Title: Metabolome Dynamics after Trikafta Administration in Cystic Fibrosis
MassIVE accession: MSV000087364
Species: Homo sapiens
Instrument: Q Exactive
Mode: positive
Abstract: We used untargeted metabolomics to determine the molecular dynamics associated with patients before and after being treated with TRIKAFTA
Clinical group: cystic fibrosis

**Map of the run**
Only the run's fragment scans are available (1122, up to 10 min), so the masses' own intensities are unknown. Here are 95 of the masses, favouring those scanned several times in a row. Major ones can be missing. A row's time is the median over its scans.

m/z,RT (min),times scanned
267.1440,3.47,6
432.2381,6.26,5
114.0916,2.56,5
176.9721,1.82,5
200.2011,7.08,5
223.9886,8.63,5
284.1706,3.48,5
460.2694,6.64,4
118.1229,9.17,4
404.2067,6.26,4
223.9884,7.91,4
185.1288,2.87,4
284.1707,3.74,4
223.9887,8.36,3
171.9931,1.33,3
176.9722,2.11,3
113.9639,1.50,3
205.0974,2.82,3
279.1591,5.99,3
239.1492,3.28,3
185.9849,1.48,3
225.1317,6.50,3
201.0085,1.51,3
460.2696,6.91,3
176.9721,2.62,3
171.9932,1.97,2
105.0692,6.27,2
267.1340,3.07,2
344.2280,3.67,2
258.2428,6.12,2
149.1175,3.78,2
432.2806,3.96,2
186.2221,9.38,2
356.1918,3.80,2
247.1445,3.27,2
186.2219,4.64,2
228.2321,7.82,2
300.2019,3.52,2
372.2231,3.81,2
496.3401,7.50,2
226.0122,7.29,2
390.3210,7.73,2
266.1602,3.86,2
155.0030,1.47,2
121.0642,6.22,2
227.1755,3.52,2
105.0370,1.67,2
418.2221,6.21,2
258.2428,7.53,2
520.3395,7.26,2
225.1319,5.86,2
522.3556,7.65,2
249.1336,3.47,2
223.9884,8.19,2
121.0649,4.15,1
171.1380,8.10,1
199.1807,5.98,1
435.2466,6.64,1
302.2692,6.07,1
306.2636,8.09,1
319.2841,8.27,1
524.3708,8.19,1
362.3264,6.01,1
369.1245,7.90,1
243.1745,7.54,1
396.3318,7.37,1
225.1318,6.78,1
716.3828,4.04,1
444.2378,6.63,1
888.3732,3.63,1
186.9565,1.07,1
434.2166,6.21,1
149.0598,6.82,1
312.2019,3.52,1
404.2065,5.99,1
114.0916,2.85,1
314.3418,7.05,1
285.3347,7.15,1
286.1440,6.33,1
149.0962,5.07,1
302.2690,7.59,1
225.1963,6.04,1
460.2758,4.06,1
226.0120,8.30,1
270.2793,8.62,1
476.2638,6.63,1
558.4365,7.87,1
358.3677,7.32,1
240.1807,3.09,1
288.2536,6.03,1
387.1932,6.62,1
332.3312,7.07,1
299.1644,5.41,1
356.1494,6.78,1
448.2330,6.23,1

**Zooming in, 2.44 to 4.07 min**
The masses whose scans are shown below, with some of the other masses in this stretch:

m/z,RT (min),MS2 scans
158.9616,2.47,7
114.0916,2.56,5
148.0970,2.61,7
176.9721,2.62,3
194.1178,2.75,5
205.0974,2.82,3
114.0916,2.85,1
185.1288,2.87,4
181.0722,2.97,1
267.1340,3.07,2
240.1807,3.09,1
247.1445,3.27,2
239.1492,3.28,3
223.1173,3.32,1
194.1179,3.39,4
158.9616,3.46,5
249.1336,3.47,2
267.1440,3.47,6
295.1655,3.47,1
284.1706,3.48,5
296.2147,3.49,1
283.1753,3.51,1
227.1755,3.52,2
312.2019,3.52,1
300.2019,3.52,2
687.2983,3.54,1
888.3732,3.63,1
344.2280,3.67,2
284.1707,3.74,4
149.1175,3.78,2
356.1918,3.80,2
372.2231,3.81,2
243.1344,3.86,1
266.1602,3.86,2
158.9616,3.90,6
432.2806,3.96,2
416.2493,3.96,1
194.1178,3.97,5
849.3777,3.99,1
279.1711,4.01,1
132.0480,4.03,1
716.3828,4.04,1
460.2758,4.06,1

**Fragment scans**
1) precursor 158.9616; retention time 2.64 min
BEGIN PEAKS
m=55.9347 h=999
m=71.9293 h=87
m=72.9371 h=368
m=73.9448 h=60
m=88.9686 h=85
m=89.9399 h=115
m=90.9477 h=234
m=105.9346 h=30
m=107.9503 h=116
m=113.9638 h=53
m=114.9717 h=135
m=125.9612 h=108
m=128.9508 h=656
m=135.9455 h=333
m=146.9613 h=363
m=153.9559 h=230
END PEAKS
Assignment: Likely salt cluster ion. Confidence 0.80.

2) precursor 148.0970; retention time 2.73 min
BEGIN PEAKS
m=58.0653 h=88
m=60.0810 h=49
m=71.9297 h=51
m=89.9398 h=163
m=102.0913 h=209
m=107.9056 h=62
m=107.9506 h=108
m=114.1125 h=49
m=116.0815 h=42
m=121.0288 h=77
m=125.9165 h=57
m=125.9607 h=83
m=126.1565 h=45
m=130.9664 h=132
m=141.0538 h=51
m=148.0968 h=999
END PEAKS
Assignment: Ion formula C6H14NO3+; adduct and structure open. A better scan would help confirm this.

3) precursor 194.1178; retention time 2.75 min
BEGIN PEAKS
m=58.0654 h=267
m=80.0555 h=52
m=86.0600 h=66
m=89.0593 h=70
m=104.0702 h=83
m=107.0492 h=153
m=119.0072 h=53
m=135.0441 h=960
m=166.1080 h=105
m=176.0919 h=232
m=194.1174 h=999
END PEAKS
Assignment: Tentatively (4-carboxyphenyl)methyl-trimethylazanium, C[N+](C)(C)Cc1ccc(C(=O)O)cc1 (C11H16NO2, [M]+). Confidence 0.55.
Peaks: 194.1174: C11H16NO2+ precursor; 135.0441: C8H7O2+; 107.0492: C7H7O+; 104.0702: C4H10NO2+; 86.0600: C4H8NO+; 58.0654: C3H8N+
Possible structures for C11H16NO2 [M]+ (probability): (4-carboxyphenyl)methyl-trimethylazanium, C[N+](C)(C)Cc1ccc(C(=O)O)cc1, p=55%; (3-carboxyphenyl)methyl-trimethylazanium, C[N+](C)(C)Cc1cccc(C(=O)O)c1, p=6%; other, p=39%

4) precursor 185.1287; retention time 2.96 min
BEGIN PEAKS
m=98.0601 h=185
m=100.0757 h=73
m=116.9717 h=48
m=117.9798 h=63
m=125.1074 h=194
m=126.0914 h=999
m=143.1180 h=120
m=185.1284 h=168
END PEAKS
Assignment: Likely N-[3-(2-oxopyrrolidin-1-yl)propyl]acetamide, CC(=O)NCCCN1CCCC1=O (C9H16N2O2, [M+H]+). Confidence 0.76. Likely class: Pyrrolidines.
Peaks: 185.1284: C9H17N2O2+ precursor; 143.1180: C7H15N2O+; 126.0914: C7H12NO+; 125.1074: C7H13N2+; 100.0757: C5H10NO+; 98.0601: C5H8NO+
Possible structures for C9H16N2O2 [M+H]+ (probability): N-[3-(2-oxopyrrolidin-1-yl)propyl]acetamide, CC(=O)NCCCN1CCCC1=O, p=76%; other, p=24%

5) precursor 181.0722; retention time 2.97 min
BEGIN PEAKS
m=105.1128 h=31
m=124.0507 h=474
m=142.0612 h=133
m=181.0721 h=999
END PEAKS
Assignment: [M+H]+ of C7H8N4O2; a weak lead is Theophylline, Cn1c(=O)c2[nH]cnc2n(C)c1=O or something close to it. Confidence 0.52.
Peaks: 181.0721: C7H9N4O2+ precursor; 142.0612: C5H8N3O2+; 124.0507: C5H6N3O+
Possible structures for C7H8N4O2 [M+H]+ (probability): Theophylline, Cn1c(=O)c2[nH]cnc2n(C)c1=O, p=47%; Paraxanthine, Cn1c(O)nc2ncn(C)c2c1=O, p=13%; Cn1c2ncnc-2c(O)n(C)c1=O, p=10%; other, p=30%

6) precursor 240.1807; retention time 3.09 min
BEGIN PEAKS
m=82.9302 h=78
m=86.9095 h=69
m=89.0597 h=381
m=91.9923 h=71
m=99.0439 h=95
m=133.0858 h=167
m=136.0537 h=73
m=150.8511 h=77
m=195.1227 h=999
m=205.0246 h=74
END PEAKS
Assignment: Likely 3,6,9,12-Tetraoxatetradecan-1-ol, CCOCCOCCOCCOCCO (C10H22O5, [M+NH4]+). Confidence 0.72. Likely class: Organooxygen compounds. A better scan would help confirm this.
Peaks: 195.1227: C8H19O5+; 99.0439: C5H7O2+; 89.0597: C4H9O2+
Possible structures for C10H22O5 [M+NH4]+ (probability): 3,6,9,12-Tetraoxatetradecan-1-ol, CCOCCOCCOCCOCCO, p=72%; other, p=28%

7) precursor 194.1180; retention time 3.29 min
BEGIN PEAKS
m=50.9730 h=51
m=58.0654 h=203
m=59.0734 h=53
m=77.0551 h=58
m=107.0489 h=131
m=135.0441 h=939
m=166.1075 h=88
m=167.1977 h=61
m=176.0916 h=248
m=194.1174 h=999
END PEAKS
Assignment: Tentatively (4-carboxyphenyl)methyl-trimethylazanium, C[N+](C)(C)Cc1ccc(C(=O)O)cc1 (C11H16NO2, [M]+). Confidence 0.55.
Peaks: 194.1174: C11H16NO2+ precursor; 135.0441: C8H7O2+; 107.0489: C7H7O+; 58.0654: C3H8N+
Possible structures for C11H16NO2 [M]+ (probability): (4-carboxyphenyl)methyl-trimethylazanium, C[N+](C)(C)Cc1ccc(C(=O)O)cc1, p=55%; (3-carboxyphenyl)methyl-trimethylazanium, C[N+](C)(C)Cc1cccc(C(=O)O)c1, p=6%; other, p=39%

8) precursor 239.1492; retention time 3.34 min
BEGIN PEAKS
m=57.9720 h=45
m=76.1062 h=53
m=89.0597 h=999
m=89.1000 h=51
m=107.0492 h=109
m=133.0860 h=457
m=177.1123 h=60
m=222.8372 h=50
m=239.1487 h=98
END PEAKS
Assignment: Likely pentaethylene glycol, OCCOCCOCCOCCOCCO (C10H22O6, [M+H]+). Confidence 0.88. Likely class: Organooxygen compounds.
Peaks: 239.1487: C10H23O6+ precursor; 177.1123: C8H17O4+; 133.0860: C6H13O3+; 107.0492: C7H7O+; 89.0597: C4H9O2+
Possible structures for C10H22O6 [M+H]+ (probability): pentaethylene glycol, OCCOCCOCCOCCOCCO, p=88%; other, p=12%

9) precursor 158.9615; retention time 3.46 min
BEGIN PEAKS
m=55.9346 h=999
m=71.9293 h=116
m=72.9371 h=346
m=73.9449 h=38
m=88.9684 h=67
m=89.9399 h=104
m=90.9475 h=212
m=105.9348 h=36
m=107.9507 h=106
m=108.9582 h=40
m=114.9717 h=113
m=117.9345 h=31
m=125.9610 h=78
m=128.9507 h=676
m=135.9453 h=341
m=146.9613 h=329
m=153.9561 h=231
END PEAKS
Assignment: Likely salt cluster ion. Confidence 0.80.

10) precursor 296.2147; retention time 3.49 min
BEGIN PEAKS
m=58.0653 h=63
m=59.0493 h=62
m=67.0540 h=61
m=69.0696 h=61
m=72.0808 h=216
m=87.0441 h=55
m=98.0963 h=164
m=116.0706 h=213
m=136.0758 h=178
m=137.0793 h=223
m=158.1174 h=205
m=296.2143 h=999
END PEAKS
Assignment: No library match. Formula: undetermined. By mass alone: 98.0963 C6H12N+, 87.0441 C4H7O2+, 72.0808 C4H10N+, 69.0696 C5H9+, 67.0540 C5H7+, 59.0493 C3H7O+, 58.0653 C3H8N+.

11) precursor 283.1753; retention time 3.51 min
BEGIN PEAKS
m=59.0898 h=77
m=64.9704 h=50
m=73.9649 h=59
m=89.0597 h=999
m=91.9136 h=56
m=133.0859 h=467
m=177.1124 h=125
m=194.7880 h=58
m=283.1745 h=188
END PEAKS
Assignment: Likely Hexaethylene glycol, OCCOCCOCCOCCOCCOCCO (C12H26O7, [M+H]+). Confidence 0.81. Likely class: Organooxygen compounds.
Peaks: 283.1745: C12H27O7+ precursor; 177.1124: C8H17O4+; 133.0859: C6H13O3+; 89.0597: C4H9O2+
Possible structures for C12H26O7 [M+H]+ (probability): Hexaethylene glycol, OCCOCCOCCOCCOCCOCCO, p=81%; other, p=19%

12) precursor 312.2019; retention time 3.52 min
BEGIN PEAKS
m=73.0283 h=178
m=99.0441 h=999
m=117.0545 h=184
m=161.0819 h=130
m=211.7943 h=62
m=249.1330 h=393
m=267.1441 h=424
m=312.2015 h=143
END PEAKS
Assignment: [M+NH4]+ of C13H26O7; a weak lead is CCOC(=O)CCOCCOCCOCCOCCO or something close to it. Confidence 0.51. Likely class: Carboxylic acids and derivatives.
Peaks: 312.2015: C13H30NO7+ precursor; 267.1441: C11H23O7+; 249.1330: C11H21O6+; 117.0545: C5H9O3+; 99.0441: C5H7O2+; 73.0283: C3H5O2+
Possible structures for C13H26O7 [M+NH4]+ (probability): CCOC(=O)CCOCCOCCOCCOCCO, p=35%; CCOCCOCCOCCOCCOCCC(=O)O, p=24%; other, p=41%

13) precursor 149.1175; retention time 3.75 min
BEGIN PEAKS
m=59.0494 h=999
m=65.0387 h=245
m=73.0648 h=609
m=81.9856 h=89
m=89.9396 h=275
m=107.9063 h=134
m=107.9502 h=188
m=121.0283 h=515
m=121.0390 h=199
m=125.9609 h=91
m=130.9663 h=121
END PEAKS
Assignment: C7H17O3+; most likely C7H16O3 as [M+H]+. No structure assigned. Confidence 0.80. Likely class: Organooxygen compounds.
Peaks: 73.0648: C4H9O+; 65.0387: C5H5+; 59.0494: C3H7O+

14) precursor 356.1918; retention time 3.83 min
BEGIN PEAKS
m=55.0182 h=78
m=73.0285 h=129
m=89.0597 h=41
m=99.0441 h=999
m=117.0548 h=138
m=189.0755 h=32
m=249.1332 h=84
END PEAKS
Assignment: Tentatively O=C(O)CCOCCOCCOCCOCCOCCC(=O)O (C14H26O9, [M+NH4]+). Confidence 0.52. Likely class: Carboxylic acids and derivatives.
Peaks: 249.1332: C11H21O6+; 117.0548: C5H9O3+; 99.0441: C5H7O2+; 89.0597: C4H9O2+; 73.0285: C3H5O2+; 55.0182: C3H3O+
Possible structures for C14H26O9 [M+NH4]+ (probability): O=C(O)CCOCCOCCOCCOCCOCCC(=O)O, p=52%; other, p=48%

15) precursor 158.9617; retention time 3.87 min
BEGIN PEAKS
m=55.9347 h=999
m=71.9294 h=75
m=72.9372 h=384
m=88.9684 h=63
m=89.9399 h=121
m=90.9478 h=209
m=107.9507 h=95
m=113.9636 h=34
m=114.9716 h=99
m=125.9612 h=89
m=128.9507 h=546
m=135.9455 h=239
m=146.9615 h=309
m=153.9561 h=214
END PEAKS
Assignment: Likely salt cluster ion. Confidence 0.80.

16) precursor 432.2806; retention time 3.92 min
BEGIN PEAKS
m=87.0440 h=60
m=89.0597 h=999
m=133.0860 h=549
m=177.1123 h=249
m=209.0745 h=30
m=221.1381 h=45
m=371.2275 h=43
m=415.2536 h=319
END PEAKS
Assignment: Likely Nonaethylene glycol, OCCOCCOCCOCCOCCOCCOCCOCCOCCO (C18H38O10, [M+NH4]+). Confidence 0.88. Likely class: Organooxygen compounds.
Peaks: 415.2536: C18H39O10+; 371.2275: C16H35O9+; 221.1381: C10H21O5+; 177.1123: C8H17O4+; 133.0860: C6H13O3+; 89.0597: C4H9O2+; 87.0440: C4H7O2+
Possible structures for C18H38O10 [M+NH4]+ (probability): Nonaethylene glycol, OCCOCCOCCOCCOCCOCCOCCOCCOCCO, p=88%; other, p=12%

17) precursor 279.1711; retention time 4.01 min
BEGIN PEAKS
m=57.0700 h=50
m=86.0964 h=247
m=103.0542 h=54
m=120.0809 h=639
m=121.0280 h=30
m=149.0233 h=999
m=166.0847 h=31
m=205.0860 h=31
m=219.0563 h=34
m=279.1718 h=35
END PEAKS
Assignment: C15H23N2O3+; most likely C15H22N2O3 as [M+H]+. No structure assigned. Confidence 0.92. Likely class: Carboxylic acids and derivatives.
Peaks: 279.1718: C15H23N2O3+ precursor; 149.0233: C8H5O3+; 120.0809: C8H10N+; 103.0542: C8H7+; 86.0964: C5H12N+; 57.0700: C4H9+
Possible structures for C15H22N2O3 [M+H]+ (probability): H-Leu-Phe-OH, CC(C)CC(N)C(=O)NC(Cc1ccccc1)C(=O)O, p=12%; H-Phe-Leu-OH, CC(C)CC(NC(=O)C(N)Cc1ccccc1)C(=O)O, p=6%; H-Ile-Phe, CCC(C)C(N)C(=O)NC(Cc1ccccc1)C(=O)O, p=5%; Phenylalanylisoleucine, CCC(C)C(NC(=O)C(N)Cc1ccccc1)C(=O)O, p=3%; other, p=74%

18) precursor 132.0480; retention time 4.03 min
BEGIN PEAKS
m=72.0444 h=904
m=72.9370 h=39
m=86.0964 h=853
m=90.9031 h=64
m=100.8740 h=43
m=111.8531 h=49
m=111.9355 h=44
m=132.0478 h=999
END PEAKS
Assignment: Ion formula probably C5H10NOS+. A better scan would help confirm this. Confidence 0.70.
Peaks: 132.0478: C5H10NOS+ precursor; 72.0444: C3H6NO+

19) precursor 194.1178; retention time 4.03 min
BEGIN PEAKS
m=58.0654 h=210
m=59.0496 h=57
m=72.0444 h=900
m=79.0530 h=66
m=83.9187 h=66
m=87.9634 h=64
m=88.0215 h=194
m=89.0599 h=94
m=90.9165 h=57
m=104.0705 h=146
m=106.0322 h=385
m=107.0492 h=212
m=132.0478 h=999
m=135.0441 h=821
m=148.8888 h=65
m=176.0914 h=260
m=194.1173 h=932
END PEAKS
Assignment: C11H16NO2+; most likely C11H15NO2 as [M+H]+. No structure assigned. A better scan would help confirm this. Confidence 0.90.
Peaks: 194.1173: C11H16NO2+ precursor; 135.0441: C8H7O2+; 107.0492: C7H7O+; 104.0705: C4H10NO2+; 72.0444: C3H6NO+; 59.0496: C3H7O+; 58.0654: C3H8N+
Possible structures for C11H15NO2 [M+H]+ (probability): Butyl 4-aminobenzoate, CCCCOC(=O)c1ccc(N)cc1, p=29%; pentyl pyridine-4-carboxylate, CCCCCOC(=O)c1ccncc1, p=10%; other, p=61%

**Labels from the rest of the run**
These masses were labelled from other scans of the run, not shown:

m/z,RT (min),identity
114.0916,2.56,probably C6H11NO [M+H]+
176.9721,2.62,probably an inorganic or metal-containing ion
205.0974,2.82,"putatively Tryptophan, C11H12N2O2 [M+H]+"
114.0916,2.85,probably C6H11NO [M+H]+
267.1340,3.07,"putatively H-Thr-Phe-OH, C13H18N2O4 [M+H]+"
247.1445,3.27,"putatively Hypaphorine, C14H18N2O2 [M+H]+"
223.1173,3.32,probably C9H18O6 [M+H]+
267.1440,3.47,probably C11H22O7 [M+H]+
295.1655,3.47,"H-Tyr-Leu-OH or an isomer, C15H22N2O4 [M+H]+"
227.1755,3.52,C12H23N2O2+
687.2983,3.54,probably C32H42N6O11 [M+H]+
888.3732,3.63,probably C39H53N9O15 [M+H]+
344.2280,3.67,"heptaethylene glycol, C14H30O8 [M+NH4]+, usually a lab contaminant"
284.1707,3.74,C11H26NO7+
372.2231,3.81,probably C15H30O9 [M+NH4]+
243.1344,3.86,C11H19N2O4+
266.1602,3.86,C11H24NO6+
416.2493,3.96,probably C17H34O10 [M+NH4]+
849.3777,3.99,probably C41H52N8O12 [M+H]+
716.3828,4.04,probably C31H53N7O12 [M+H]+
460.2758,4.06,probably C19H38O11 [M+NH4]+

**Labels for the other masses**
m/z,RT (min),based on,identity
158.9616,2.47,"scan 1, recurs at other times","probably a salt cluster ion (perhaps background, or a peak's tail)"
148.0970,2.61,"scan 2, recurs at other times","probably C6H14NO3+ (perhaps background, or a peak's tail)"
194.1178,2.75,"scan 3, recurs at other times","tentatively (4-carboxyphenyl)methyl-trimethylazanium, C11H16NO2 [M]+, usually a lab contaminant (perhaps background, or a peak's tail)"
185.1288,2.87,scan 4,"likely N-[3-(2-oxopyrrolidin-1-yl)propyl]acetamide, C9H16N2O2 [M+H]+"
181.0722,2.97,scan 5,"tentatively Theophylline or an isomer, C7H8N4O2 [M+H]+"
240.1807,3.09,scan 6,"likely 3,6,9,12-Tetraoxatetradecan-1-ol, C10H22O5 [M+NH4]+, usually a lab contaminant"
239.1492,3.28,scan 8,"likely pentaethylene glycol, C10H22O6 [M+H]+, usually a lab contaminant"
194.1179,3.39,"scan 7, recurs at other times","tentatively (4-carboxyphenyl)methyl-trimethylazanium, C11H16NO2 [M]+, usually a lab contaminant (perhaps background, or a peak's tail)"
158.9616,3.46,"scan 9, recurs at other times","probably a salt cluster ion (perhaps background, or a peak's tail)"
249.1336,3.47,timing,probably [M+H-H2O]+ of the molecule that gives 267.1440 (C11H22O7)
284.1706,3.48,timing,probably [M+NH4]+ of the molecule that gives 267.1440 (C11H22O7)
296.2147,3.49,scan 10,no label
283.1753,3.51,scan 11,"likely Hexaethylene glycol, C12H26O7 [M+H]+, usually a lab contaminant"
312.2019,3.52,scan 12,"tentatively CCOC(=O)CCOCCOCCOCCOCCO or an isomer, C13H26O7 [M+NH4]+, usually a lab contaminant"
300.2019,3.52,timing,"probably [M+NH4]+ of the molecule that gives 283.1753 (likely Hexaethylene glycol), usually a lab contaminant"
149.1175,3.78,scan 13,probably C7H16O3 [M+H]+
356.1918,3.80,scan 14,"tentatively O=C(O)CCOCCOCCOCCOCCOCCC(=O)O, C14H26O9 [M+NH4]+, usually a lab contaminant"
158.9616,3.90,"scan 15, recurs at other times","probably a salt cluster ion (perhaps background, or a peak's tail)"
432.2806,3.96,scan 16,"likely Nonaethylene glycol, C18H38O10 [M+NH4]+, usually a lab contaminant"
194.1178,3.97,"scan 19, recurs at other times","probably C11H15NO2 [M+H]+ (perhaps background, or a peak's tail)"
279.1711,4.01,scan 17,probably C15H22N2O3 [M+H]+
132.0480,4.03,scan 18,tentatively C5H10NOS+

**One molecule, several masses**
- At 3.47 min, 3 masses probably come from one molecule, C11H22O7: 267.1440 [M+H]+, 284.1706 [M+NH4]+ and 249.1336 [M+H-H2O]+.
- At 3.51 min, 2 masses probably come from one molecule, likely Hexaethylene glycol (C12H26O7), usually a lab contaminant: 283.1753 [M+H]+ and 300.2019 [M+NH4]+.